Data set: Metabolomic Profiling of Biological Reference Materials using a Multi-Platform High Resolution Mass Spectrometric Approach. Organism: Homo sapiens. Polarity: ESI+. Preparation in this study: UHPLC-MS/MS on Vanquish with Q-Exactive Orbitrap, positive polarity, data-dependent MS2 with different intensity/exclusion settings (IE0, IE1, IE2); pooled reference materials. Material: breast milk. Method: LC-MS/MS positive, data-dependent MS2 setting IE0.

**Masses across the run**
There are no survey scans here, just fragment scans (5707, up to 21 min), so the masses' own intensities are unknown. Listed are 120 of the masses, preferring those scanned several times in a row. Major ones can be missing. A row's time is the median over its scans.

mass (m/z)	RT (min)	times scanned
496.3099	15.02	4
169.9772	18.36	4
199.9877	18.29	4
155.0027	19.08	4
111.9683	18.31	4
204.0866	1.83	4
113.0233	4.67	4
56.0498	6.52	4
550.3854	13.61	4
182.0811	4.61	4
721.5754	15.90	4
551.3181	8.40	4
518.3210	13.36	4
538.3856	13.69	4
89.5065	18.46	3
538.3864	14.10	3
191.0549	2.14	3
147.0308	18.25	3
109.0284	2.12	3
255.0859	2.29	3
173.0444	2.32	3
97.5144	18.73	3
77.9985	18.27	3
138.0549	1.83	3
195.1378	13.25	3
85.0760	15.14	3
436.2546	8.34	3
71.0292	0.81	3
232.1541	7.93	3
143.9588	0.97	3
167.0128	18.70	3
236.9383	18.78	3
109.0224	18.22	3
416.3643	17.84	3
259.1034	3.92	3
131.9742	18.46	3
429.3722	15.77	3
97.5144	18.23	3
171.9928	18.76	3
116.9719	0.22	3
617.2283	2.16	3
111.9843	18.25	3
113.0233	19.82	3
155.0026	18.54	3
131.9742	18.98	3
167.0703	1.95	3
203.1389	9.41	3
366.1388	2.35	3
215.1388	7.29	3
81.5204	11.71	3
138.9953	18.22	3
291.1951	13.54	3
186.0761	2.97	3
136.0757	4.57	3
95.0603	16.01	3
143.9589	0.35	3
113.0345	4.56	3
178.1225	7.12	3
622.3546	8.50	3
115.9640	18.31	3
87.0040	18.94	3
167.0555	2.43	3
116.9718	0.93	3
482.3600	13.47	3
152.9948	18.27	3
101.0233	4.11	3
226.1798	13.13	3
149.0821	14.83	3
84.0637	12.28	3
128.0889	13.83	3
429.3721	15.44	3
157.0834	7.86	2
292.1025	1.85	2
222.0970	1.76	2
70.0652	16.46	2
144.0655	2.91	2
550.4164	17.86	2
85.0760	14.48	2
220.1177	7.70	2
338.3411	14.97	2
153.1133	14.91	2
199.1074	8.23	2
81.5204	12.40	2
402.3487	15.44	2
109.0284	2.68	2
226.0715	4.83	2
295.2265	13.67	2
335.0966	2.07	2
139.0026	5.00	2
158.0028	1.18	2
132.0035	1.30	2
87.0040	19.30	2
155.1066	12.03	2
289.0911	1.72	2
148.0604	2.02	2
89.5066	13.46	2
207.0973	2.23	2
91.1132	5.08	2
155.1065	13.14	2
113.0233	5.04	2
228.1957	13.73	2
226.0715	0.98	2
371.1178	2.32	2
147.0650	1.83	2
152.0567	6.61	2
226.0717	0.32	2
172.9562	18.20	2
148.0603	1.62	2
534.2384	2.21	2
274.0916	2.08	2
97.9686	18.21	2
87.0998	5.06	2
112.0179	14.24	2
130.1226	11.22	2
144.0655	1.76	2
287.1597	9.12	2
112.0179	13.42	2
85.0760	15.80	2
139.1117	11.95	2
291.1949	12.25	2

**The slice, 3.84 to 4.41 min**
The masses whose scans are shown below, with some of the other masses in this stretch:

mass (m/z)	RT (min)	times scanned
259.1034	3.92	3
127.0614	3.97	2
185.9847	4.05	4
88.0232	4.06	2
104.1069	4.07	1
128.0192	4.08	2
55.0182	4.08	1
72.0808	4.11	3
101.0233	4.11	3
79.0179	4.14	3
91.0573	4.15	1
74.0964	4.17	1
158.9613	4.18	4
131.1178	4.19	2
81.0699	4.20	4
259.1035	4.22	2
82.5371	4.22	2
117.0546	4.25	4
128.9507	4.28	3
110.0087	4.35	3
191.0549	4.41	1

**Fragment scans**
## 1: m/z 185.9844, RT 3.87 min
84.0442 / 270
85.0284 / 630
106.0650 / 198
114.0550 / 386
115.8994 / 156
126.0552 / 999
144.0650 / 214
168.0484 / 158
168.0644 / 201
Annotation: Unknown.

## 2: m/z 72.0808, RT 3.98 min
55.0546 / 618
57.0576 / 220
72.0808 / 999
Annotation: Likely formula C4H9N ([M+H]+, ion C4H10N+). Estimated probability 0.92.
Possible structures (probability):
Pyrrolidine, C1CCNC1 as [M+H]+ 0.19
1-amino-2-methylpropan-2-ol, CC(C)(O)CN as [M+H-H2O]+ 0.05
other 0.76
Annotated peaks:
55.0546: C4H7+ loss of NH3
72.0808: C4H10N+ (precursor)

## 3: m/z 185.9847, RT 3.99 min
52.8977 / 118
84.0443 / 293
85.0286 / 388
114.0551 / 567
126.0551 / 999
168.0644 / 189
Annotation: Reads as iron adduct ion (FeC5H8NO3+). A better scan would help confirm this. Estimated probability 0.89.

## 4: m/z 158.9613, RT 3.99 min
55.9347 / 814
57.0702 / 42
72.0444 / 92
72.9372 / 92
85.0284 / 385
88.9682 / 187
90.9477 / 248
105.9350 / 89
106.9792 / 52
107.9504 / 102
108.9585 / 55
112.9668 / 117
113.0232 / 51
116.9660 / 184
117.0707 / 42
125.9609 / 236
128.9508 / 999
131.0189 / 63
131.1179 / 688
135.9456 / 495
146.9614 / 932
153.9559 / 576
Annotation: Likely salt cluster ion. Estimated probability 0.80.

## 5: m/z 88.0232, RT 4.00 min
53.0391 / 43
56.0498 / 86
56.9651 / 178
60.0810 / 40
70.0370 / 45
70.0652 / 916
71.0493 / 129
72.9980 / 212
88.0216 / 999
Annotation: By mass alone: 56.0498 C3H6N+.

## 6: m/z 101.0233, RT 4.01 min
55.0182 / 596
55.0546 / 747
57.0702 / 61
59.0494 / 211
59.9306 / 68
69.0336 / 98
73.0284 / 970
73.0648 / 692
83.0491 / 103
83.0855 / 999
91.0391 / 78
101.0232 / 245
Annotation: Best ion formula, uncertain: C4H5O3+. Much of the strong signal is not assigned to this ion.

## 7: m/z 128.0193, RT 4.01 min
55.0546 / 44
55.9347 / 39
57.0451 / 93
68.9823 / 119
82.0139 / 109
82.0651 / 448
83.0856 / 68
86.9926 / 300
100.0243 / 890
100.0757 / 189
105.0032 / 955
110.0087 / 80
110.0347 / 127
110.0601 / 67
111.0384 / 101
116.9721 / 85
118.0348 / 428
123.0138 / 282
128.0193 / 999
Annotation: Reads as magnesium adduct ion (MgC3H6NO3+). Estimated probability 0.67.

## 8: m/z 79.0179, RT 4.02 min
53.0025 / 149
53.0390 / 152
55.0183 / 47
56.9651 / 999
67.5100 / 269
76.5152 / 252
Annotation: Ion formula C5H3O+; adduct and structure open. Another ion of the same compound would help confirm this. Much of the strong signal is not assigned to this ion.

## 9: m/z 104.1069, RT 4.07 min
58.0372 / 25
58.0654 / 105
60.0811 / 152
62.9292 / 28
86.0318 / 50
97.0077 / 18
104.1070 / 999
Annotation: Tentatively Choline, C[N+](C)(C)CCO or a related isomer (C5H14NO, [M]+). Estimated probability 0.59. Likely class: Organonitrogen compounds.
Possible structures for C5H14NO [M]+ (probability):
Choline, C[N+](C)(C)CCO 0.44
other 0.56
Annotated peaks:
58.0654: C3H8N+ loss of C2H6O
60.0811: C3H10N+ loss of C2H4O
104.1070: C5H14NO+ (precursor)

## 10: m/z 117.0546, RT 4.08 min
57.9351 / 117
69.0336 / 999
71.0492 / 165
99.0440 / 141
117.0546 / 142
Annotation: Likely formula C5H8O3 ([M+H]+, ion C5H9O3+). Estimated probability 0.89.
Possible structures (probability):
3,7-dioxabicyclo[4.1.0]heptan-5-ol, OC1COCC2OC12 as [M+H]+ 0.05
2,5-Anhydro-xylitol, OCC1OCC(O)C1O as [M+H-H2O]+ 0.04
2-(hydroxymethyl)-2,3-dihydrofuran-3-ol, OCC1OC=CC1O as [M+H]+ 0.04
2,6-dioxabicyclo[3.2.0]heptan-4-ol, OC1COC2COC12 as [M+H]+ 0.03
other 0.84
Annotated peaks:
69.0336: C4H5O+ loss of CH4O2
71.0492: C4H7O+ loss of CH2O2
99.0440: C5H7O2+ loss of H2O
117.0546: C5H9O3+ (precursor)

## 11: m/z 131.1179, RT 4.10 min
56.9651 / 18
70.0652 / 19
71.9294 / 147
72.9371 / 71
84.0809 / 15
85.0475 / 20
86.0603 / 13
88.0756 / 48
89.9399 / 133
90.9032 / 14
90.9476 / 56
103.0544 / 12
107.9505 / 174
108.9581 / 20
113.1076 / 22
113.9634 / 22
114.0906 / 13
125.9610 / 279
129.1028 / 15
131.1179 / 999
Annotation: Ion formula C6H15N2O+; adduct and structure open.

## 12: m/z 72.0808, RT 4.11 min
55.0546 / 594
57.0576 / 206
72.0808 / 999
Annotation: Likely formula C4H9N ([M+H]+, ion C4H10N+). Estimated probability 0.92.
Possible structures (probability):
Pyrrolidine, C1CCNC1 as [M+H]+ 0.38
1-amino-2-methylpropan-2-ol, CC(C)(O)CN as [M+H-H2O]+ 0.05
other 0.57
Annotated peaks:
55.0546: C4H7+ loss of NH3
72.0808: C4H10N+ (precursor)

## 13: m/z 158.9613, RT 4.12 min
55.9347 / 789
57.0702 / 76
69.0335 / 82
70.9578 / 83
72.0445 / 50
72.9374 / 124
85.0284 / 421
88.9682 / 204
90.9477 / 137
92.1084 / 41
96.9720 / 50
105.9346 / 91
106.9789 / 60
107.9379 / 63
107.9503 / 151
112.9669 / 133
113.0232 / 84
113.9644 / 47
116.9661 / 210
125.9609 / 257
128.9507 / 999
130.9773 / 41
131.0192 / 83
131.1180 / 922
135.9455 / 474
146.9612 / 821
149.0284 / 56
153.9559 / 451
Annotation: Likely salt cluster ion. Estimated probability 0.80.

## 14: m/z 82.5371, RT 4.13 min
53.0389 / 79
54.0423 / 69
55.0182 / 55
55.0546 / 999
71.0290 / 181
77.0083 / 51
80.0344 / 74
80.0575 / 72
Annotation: Unassigned.

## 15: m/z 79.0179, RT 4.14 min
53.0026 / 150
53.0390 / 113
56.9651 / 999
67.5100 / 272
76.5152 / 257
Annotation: Ion formula C5H3O+; adduct and structure open. Another ion of the same compound would help confirm this. Much of the strong signal is not assigned to this ion.

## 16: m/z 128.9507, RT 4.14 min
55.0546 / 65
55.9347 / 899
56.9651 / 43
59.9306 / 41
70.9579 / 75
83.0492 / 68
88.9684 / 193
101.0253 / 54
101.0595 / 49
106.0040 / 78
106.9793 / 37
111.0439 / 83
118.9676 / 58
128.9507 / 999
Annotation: Likely inorganic or metal-containing ion. Estimated probability 0.80.

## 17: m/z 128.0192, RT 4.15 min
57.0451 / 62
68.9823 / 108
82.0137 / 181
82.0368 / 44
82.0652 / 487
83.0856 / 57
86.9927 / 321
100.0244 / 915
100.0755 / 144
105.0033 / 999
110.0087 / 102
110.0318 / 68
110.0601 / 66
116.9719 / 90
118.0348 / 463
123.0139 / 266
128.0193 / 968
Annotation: Reads as magnesium adduct ion (MgC3H6NO3+). Estimated probability 0.67.

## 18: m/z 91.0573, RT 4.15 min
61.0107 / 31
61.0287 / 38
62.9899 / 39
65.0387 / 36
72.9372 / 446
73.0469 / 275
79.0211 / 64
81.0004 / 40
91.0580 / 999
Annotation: Precursor loses H2O to 73.0469.

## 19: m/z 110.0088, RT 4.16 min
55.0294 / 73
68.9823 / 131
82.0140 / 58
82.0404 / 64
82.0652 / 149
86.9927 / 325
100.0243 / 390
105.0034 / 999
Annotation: Reads as magnesium adduct ion (MgC3H4NO2+). Estimated probability 0.96.

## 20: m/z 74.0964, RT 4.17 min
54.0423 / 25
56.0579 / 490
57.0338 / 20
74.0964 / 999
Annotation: Ion formula C4H12N+; adduct and structure open.

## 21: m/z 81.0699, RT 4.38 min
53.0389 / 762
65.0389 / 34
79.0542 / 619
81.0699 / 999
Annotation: Ion formula C6H9+; adduct and structure open. Estimated probability 0.99.
Annotated peaks:
53.0389: C4H5+ loss of C2H4
65.0389: C5H5+ loss of CH4
81.0699: C6H9+ (precursor)

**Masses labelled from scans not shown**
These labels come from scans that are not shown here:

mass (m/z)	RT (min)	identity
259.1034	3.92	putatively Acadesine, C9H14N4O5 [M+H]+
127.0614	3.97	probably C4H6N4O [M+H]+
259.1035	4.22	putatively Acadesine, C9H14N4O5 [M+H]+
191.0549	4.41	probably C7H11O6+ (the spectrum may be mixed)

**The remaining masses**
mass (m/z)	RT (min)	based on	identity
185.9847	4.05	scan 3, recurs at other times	probably an iron adduct ion (perhaps background, or a peak's tail)
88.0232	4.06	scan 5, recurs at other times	not assigned (perhaps background, or a peak's tail)
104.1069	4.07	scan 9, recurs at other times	tentatively Choline or an isomer, C5H14NO [M]+ (perhaps background, or a peak's tail)
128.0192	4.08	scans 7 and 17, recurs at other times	probably a magnesium adduct ion (perhaps background, or a peak's tail)
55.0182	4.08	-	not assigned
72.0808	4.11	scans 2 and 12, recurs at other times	probably C4H9N [M+H]+ (perhaps background, or a peak's tail)
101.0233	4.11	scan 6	tentatively C4H5O3+ (the spectrum may be mixed)
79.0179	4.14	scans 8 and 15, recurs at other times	probably C5H3O+ (the spectrum may be mixed) (perhaps background, or a peak's tail)
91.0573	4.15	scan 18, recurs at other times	not assigned (perhaps background, or a peak's tail)
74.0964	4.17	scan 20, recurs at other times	probably C4H12N+ (perhaps background, or a peak's tail)
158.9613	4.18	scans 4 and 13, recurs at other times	probably a salt cluster ion (perhaps background, or a peak's tail)
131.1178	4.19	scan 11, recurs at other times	probably C6H15N2O+ (perhaps background, or a peak's tail)
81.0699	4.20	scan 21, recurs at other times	C6H9+ (perhaps background, or a peak's tail)
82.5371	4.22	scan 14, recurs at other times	not assigned (perhaps background, or a peak's tail)
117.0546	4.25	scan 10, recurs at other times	probably C5H8O3 [M+H]+ (perhaps background, or a peak's tail)
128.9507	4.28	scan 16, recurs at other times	probably an inorganic or metal-containing ion (perhaps background, or a peak's tail)
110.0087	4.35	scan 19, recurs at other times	probably a magnesium adduct ion (perhaps background, or a peak's tail)